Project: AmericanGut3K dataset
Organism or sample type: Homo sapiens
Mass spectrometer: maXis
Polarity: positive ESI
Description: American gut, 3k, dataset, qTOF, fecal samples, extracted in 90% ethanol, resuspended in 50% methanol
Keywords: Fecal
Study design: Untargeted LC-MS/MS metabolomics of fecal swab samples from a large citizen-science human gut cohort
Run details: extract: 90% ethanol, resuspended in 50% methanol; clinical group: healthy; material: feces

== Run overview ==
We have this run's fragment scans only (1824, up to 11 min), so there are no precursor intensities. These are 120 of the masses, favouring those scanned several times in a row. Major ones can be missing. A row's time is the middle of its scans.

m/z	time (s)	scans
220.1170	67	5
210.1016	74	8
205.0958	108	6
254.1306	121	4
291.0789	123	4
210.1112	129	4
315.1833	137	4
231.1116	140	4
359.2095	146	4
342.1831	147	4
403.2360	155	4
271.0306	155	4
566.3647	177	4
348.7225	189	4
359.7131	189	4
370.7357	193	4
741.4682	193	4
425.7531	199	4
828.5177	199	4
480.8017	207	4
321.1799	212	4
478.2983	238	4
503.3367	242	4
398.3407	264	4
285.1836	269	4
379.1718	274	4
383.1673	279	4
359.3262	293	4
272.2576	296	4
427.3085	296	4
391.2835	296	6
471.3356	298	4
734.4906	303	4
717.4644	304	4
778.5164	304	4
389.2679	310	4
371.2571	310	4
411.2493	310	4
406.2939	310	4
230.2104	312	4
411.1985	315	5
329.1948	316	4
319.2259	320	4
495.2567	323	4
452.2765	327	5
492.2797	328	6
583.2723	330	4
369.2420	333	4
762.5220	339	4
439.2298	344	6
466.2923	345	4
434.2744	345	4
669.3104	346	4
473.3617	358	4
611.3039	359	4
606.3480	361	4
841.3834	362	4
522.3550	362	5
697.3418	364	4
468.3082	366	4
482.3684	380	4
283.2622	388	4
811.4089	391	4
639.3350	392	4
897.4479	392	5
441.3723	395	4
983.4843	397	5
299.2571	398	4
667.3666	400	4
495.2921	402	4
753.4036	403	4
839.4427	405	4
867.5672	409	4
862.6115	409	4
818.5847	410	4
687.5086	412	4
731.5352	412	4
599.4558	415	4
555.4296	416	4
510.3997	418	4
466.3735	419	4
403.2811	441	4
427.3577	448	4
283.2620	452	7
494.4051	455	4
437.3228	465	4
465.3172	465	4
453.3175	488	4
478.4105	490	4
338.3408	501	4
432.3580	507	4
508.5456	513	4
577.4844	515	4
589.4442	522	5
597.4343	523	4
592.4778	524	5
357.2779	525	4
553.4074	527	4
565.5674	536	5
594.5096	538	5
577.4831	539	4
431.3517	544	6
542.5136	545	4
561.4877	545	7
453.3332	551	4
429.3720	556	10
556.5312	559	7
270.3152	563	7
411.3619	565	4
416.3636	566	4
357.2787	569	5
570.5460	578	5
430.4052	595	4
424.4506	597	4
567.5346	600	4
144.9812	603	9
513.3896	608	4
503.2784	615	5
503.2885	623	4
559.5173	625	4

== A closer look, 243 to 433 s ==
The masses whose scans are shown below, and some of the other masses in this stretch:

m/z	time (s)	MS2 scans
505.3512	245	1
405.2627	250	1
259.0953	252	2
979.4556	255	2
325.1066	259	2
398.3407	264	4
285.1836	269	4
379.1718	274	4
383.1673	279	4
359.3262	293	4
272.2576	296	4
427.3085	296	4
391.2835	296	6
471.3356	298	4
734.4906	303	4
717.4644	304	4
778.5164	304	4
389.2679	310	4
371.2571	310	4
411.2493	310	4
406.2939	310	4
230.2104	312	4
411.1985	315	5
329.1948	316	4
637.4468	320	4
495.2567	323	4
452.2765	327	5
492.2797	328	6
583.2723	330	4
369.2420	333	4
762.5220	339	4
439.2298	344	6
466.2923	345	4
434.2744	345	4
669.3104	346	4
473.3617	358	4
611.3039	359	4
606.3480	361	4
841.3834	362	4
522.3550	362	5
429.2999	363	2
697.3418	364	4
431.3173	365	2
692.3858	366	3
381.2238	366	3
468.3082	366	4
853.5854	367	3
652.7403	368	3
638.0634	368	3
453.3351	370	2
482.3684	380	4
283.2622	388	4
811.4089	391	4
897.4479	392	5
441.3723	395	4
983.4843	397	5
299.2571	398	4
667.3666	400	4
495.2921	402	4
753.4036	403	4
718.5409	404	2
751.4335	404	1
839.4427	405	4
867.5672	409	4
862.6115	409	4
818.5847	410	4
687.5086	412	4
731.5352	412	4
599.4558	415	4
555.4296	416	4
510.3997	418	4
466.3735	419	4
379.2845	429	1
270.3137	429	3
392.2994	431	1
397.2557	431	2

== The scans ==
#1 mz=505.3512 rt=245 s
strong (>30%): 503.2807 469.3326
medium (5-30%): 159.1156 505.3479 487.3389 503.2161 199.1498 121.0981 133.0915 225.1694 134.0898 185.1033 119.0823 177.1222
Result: Composition C30H49O6+; not identified further. Much of the strong signal is not assigned to this ion.

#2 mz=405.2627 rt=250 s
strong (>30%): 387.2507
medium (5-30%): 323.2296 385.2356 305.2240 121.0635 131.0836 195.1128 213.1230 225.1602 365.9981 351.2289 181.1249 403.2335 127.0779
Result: Composition C24H37O5+; not identified further. (p = 0.94).
Chance of each structure for C24H36O5 [M+H]+: 0.14 2beta,3beta-Dihydroxy-6-oxo-5alpha-chol-7-en-24-oic acid, CC(CCC(=O)O)C1CCC2C3=CC(=O)C4CC(O)C(O)CC4(C)C3CCC21C | 0.07 3a-7,12-diketo-cholanic-acid, CC(CCC(=O)O)C1CCC2C3C(=O)CC4CC(O)CCC4(C)C3CC(=O)C12C | 0.05 CC(CCO)C1CCC2C3=C(C(=O)C(O)C21C)C1(C)CCC(O)C(C)C1CC3=O | 0.74 something else
Annotated peaks: m/z 121.0635 C8H9O+ | m/z 131.0836 C10H11+ | m/z 305.2240 C23H29+ | m/z 351.2289 C24H31O2+ loss of 3 H2O | m/z 387.2507 C24H35O4+ loss of H2O

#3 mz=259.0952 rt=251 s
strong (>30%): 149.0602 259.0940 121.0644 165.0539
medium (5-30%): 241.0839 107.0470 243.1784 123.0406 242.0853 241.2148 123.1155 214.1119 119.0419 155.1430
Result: Tentative composition C15H15O4+. This scan alone may not settle the call.

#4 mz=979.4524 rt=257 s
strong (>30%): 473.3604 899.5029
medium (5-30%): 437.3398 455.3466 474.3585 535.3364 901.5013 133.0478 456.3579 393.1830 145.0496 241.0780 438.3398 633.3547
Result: Likely Bacopaside I, CC(C)=CC1COC23CC4(CO2)C(CCC2C5(C)CCC(OC6OCC(O)C(OC7OC(COS(=O)(=O)O)C(O)C(O)C7O)C6OC6OC(CO)C(O)C6O)C(C)(C)C5CCC24C)C3C1(C)O or a close isomer (C46H74O20S, [M+H]+). (p = 0.75). Likely class: Prenol lipids.
Chance of each structure for C46H74O20S [M+H]+: 0.43 Bacopaside I, CC(C)=CC1COC23CC4(CO2)C(CCC2C5(C)CCC(OC6OCC(O)C(OC7OC(COS(=O)(=O)O)C(O)C(O)C7O)C6OC6OC(CO)C(O)C6O)C(C)(C)C5CCC24C)C3C1(C)O | 0.03 CC(C)=CC1COC23CC4(CO2)C(CCC2C5(C)CCC(OC6OCC(O)C(OC7OC(COS(=O)(=O)O)C(O)C(O)C7OC7OCC(O)C(O)C7O)C6O)C(C)(C)C5CCC24C)C3C1(C)O | 0.54 something else
Annotated peaks: m/z 133.0478 C5H9O4+ | m/z 455.3466 C30H47O3+

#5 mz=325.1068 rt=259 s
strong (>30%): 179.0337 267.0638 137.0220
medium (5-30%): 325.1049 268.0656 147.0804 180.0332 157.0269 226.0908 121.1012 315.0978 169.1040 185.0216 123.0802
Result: C19H17O5+; most likely C19H16O5 as [M+H]+. No structure assigned. (p = 0.90). Likely class: Coumarins and derivatives.
Chance of each structure for C19H16O5 [M+H]+: 0.47 6-hydroxywarfarin, CC(=O)CC(c1ccccc1)c1c(O)c2cc(O)ccc2oc1=O | 0.28 7-Hydroxywarfarin, CC(=O)CC(c1ccccc1)c1c(O)c2ccc(O)cc2oc1=O | 0.10 R-8-Hydroxywarfarin, CC(=O)CC(c1ccccc1)c1c(O)c2cccc(O)c2oc1=O | 0.15 something else
Annotated peaks: m/z 123.0802 C8H11O+ | m/z 137.0220 C7H5O3+ loss of C12H12O2 | m/z 147.0804 C10H11O+ loss of C9H6O4 | m/z 179.0337 C9H7O4+ loss of C10H10O | m/z 267.0638 C16H11O4+ loss of C3H6O | m/z 325.1049 C19H17O5+ precursor

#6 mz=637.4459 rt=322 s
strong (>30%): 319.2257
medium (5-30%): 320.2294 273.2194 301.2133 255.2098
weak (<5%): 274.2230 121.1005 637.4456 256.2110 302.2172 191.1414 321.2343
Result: Composition C40H61O6+; not identified further. (p = 1.00).
Annotated peaks: m/z 255.2098 C19H27+ | m/z 273.2194 C19H29O+ | m/z 301.2133 C20H29O2+ | m/z 319.2257 C20H31O3+ | m/z 637.4456 C40H61O6+ precursor

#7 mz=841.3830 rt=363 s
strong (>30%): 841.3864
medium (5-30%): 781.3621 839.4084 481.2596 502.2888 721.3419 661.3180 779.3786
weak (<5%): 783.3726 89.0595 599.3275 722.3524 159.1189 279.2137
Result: Neutral losses: C6H12O6 to 661.3180. Fragments with one fitting formula: 89.0595 C4H9O2+. Commonly read as 89.0595 (polyethylene glycol unit), though other structures fit.

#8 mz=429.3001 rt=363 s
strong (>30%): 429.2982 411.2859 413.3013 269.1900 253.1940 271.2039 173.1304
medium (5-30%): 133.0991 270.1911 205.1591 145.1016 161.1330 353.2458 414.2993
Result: Tentative composition C27H41O4+.

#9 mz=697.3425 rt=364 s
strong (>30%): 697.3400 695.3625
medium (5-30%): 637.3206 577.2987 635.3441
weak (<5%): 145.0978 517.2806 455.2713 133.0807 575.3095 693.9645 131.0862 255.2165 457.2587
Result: Tentative composition C33H54NaO14+. This scan alone may not settle the call.

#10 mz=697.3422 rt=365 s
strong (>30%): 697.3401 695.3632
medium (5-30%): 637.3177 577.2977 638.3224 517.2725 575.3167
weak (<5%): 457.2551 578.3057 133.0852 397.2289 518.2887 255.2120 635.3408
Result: Tentative composition C33H54NaO14+. This scan alone may not settle the call. (p = 0.81).
Annotated peaks: m/z 133.0852 C6H13O3+ | m/z 457.2551 C25H38NaO6+ | m/z 517.2725 C27H42NaO8+ loss of C6H12O6 | m/z 697.3401 C33H54NaO14+ precursor

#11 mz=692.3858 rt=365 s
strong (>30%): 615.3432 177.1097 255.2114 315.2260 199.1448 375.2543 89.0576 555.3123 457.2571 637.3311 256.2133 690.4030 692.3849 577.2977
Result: Tentative composition C33H58NO14+. This scan alone may not settle the call. Much of the strong signal is not assigned to this ion.

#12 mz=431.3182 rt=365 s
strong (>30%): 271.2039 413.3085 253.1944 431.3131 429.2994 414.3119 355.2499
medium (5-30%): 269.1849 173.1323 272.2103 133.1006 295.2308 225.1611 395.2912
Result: C27H43O4+; most likely C27H42O4 as [M+H]+. No structure assigned. This scan alone may not settle the call. (p = 0.80).
Chance of each structure: 0.06 Paniculogenin, CC1COC2(OC3CC4C5CC(O)C6CC(O)CCC6(C)C5CCC4(C)C3C2C)C(O)C1 as [M+H-H2O]+ | 0.03 Nuatigenin, CC1C2C(CC3C4CC=C5CC(O)CCC5(C)C4CCC32C)OC12CCC(C)(CO)O2 as [M+H]+ | 0.03 CC1C2C(CC3C4CCC5CC(O)CCC5(C)C4C=CC32C)OC12CCC(C)(O)CO2 as [M+H]+ | 0.03 Isonarthogenin, CC1C2C(CC3C4CC=C5CC(O)CCC5(C)C4CCC32C)OC12CCC(CO)CO2 as [M+H]+ | 0.85 something else
Annotated peaks: m/z 133.1006 C10H13+ | m/z 173.1323 C13H17+ | m/z 225.1611 C17H21+ | m/z 253.1944 C19H25+ loss of C8H18O4 | m/z 271.2039 C19H27O+ loss of C8H16O3 | m/z 272.2103 C19H28O+• | m/z 395.2912 C27H39O2+ loss of 2 H2O | m/z 431.3131 C27H43O4+ precursor

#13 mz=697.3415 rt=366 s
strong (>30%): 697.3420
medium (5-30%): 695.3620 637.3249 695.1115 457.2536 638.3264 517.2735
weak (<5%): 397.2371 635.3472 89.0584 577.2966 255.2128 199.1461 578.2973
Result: Neutral losses: C6H12O6 to 517.2735. Fragments with one fitting formula: 89.0584 C4H9O2+. Commonly read as 89.0584 (polyethylene glycol unit), though other structures fit.

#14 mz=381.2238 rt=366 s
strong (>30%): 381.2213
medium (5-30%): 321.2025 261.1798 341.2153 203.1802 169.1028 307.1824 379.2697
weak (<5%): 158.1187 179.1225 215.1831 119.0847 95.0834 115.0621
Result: Tentative composition C19H34NaO6+. This scan alone may not settle the call.

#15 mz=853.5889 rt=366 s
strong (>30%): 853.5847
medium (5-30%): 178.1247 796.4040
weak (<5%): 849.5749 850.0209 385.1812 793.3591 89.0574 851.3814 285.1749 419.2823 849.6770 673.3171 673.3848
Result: Tentative composition C42H86NaO15+. This ion alone may not settle the call.

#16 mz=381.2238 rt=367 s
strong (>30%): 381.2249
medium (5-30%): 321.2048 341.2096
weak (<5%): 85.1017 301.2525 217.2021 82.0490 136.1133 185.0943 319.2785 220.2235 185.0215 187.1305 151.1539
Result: Tentative composition C19H34NaO6+. This scan alone may not settle the call.

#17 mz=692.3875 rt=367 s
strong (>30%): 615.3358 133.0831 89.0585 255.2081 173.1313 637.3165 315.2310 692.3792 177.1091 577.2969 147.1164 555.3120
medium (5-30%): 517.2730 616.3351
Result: Tentative composition C33H58NO14+. (p = 0.65).
Annotated peaks: m/z 89.0585 C4H9O2+ | m/z 147.1164 C11H15+ | m/z 173.1313 C13H17+ | m/z 255.2081 C19H27+ | m/z 315.2310 C21H31O2+ | m/z 555.3120 C29H47O10+ loss of C4H11NO4 | m/z 577.2969 C31H45O10+ | m/z 615.3358 C31H51O12+ loss of C2H7NO2 | m/z 692.3792 C33H58NO14+ precursor

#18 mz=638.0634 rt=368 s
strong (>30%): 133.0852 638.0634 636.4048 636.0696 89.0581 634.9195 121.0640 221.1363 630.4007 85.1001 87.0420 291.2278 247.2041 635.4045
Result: Fragments with one fitting formula: 133.0852 C6H13O3+, 89.0581 C4H9O2+, 85.1001 C6H13+. Commonly read as 133.0852 (polyethylene glycol unit), 89.0581 (polyethylene glycol unit), though other structures fit.

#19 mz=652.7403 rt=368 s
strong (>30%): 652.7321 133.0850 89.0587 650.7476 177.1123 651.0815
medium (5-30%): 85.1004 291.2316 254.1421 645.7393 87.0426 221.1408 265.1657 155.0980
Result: Fragments with one fitting formula: 89.0587 C4H9O2+, 87.0426 C4H7O2+, 85.1004 C6H13+. Commonly read as 89.0587 (polyethylene glycol unit), though other structures fit.

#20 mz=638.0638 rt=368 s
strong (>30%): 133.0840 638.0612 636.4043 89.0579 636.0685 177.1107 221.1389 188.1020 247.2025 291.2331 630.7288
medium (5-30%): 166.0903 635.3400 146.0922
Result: Unknown.

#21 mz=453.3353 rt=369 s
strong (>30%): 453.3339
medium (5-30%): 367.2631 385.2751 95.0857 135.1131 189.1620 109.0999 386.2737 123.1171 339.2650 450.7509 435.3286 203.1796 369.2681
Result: Tentative composition C30H45O3+. This scan alone may not settle the call.

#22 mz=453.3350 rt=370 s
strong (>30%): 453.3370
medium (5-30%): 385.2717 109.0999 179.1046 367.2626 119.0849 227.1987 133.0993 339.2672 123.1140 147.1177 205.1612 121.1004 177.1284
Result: Neutral losses: C5H8 to 385.2717. Fragments with one fitting formula: 121.1004 C9H13+, 119.0849 C9H11+, 109.0999 C8H13+.

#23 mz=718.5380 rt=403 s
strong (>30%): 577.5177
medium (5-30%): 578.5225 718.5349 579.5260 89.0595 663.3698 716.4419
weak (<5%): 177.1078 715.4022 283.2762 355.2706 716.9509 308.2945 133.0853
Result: PE 34:1, C39H76NO8P, [M+H]+; phosphatidylethanolamine by its class-specific fragments.
Annotated peaks: m/z 577.5177 C37H69O4+ loss of C2H8NO4P | m/z 718.5349 C39H77NO8P+ precursor

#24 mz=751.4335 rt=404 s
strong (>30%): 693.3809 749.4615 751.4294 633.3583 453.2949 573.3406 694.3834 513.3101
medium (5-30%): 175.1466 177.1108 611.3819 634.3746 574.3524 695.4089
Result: No annotation.

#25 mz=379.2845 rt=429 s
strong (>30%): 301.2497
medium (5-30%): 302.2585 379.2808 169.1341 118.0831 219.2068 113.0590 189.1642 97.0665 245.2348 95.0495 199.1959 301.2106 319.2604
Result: Tentative composition C23H39O4+.

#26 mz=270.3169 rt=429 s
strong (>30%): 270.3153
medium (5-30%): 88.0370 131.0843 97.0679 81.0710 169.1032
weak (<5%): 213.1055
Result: Tentative composition C18H40N+. This scan alone may not settle the call.

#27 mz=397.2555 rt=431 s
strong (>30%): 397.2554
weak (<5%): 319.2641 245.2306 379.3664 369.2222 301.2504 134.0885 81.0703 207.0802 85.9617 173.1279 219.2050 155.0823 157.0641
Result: Tentative composition C20H38NaO6+. This ion alone may not settle the call.

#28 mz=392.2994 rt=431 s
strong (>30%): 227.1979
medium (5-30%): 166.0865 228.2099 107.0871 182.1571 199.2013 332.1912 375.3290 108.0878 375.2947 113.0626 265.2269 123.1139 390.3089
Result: Tentative composition C20H42NO6+. (p = 0.51).
Chance of each structure for C20H38O6 [M+NH4]+: 0.13 ascr#24, CC(CCCCCCCCCCCC(=O)O)OC1OC(C)C(O)CC1O | 0.06 oscr#24, CC1OC(OCCCCCCCCCCCCCC(=O)O)C(O)CC1O | 0.06 CCC(CC)COC(=O)CC(C)CCC(C)OC1OC(C)C(O)CC1O | 0.03 CCC(CC)COC(=O)C(C)CCCC(C)OC1OC(C)C(O)CC1O | 0.72 something else
Annotated peaks: m/z 227.1979 C14H27O2+ loss of C6H15NO4

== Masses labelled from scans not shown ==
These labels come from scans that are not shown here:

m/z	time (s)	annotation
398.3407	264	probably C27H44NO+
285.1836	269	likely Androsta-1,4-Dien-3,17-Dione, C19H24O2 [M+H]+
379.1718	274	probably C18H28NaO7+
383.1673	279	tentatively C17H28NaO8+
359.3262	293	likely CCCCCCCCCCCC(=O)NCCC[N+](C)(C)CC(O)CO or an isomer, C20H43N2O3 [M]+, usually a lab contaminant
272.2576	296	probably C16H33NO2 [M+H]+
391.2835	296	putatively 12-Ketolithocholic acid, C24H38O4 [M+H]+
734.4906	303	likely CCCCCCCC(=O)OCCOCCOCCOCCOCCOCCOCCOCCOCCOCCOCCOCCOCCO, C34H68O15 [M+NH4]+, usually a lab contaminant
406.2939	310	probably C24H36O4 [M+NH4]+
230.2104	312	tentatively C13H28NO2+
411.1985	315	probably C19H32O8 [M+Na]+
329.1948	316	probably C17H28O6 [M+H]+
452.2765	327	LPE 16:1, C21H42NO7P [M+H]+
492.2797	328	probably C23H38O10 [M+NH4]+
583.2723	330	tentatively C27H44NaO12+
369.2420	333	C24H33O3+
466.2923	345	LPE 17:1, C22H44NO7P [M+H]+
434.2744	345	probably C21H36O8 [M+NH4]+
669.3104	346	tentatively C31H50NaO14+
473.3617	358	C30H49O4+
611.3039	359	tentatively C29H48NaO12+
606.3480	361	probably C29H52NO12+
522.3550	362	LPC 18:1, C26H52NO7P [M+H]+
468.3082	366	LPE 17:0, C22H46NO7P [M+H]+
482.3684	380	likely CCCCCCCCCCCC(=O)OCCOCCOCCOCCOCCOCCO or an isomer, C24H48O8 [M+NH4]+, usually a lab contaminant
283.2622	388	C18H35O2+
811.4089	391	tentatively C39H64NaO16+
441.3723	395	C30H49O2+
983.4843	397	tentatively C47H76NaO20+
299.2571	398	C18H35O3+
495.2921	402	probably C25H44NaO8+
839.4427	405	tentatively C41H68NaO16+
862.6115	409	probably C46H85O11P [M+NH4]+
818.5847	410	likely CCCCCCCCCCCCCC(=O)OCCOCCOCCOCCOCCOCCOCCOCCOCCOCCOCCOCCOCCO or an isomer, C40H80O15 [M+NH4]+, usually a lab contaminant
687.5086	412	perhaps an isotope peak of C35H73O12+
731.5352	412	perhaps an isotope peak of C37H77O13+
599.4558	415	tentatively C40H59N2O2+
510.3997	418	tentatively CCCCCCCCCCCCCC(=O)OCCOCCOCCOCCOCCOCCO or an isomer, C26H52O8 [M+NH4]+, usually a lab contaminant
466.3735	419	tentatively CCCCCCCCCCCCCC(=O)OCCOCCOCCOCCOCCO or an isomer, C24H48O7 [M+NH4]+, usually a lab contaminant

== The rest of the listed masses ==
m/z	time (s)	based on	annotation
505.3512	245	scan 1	probably C30H49O6+ (the spectrum may be mixed)
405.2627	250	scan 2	C24H37O5+
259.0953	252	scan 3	tentatively C15H15O4+
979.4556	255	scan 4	likely Bacopaside I or an isomer, C46H74O20S [M+H]+
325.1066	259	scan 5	probably C19H16O5 [M+H]+
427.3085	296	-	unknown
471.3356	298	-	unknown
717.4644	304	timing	probably [M+H]+ of the molecule that gives 734.4906 (C34H68O15), usually a lab contaminant
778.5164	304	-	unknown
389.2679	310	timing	probably [M+H]+ of the molecule that gives 406.2939 (C24H36O4)
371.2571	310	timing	probably [M+H-H2O]+ of the molecule that gives 406.2939 (C24H36O4)
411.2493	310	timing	probably [M+Na]+ of the molecule that gives 406.2939 (C24H36O4)
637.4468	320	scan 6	C40H61O6+
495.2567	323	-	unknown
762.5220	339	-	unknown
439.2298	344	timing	probably [M+Na]+ of the molecule that gives 434.2744 (C21H36O8)
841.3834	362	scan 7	unknown
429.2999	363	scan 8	tentatively C27H41O4+
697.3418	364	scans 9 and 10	tentatively C33H54NaO14+
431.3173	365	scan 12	probably C27H42O4 [M+H]+
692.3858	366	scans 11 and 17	tentatively C33H58NO14+ (the spectrum may be mixed)
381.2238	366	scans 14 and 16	tentatively C19H34NaO6+
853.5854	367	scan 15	tentatively C42H86NaO15+
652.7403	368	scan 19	unknown
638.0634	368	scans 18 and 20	unknown
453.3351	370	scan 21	tentatively C30H45O3+
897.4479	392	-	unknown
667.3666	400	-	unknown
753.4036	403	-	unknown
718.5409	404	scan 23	PE 34:1, C39H76NO8P [M+H]+
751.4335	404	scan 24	unknown
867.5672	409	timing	probably [M+Na]+ of the molecule that gives 862.6115 (C46H85O11P)
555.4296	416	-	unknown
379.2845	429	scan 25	tentatively C23H39O4+
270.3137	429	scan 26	tentatively C18H40N+
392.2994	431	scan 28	tentatively C20H42NO6+
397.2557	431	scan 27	tentatively C20H38NaO6+

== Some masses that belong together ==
- At 303 s, 2 masses probably come from one molecule, likely CCCCCCCC(=O)OCCOCCOCCOCCOCCOCCOCCOCCOCCOCCOCCOCCOCCO (C34H68O15), usually a lab contaminant: 734.4906 [M+NH4]+ and 717.4644 [M+H]+.
- At 310 s, 4 masses probably come from one molecule, C24H36O4: 406.2939 [M+NH4]+, 389.2679 [M+H]+, 411.2493 [M+Na]+ and 371.2571 [M+H-H2O]+.
- At 345 s, 2 masses probably come from one molecule, C21H36O8: 434.2744 [M+NH4]+ and 439.2298 [M+Na]+.
- At 409 s, 2 masses probably come from one molecule, C46H85O11P: 862.6115 [M+NH4]+ and 867.5672 [M+Na]+.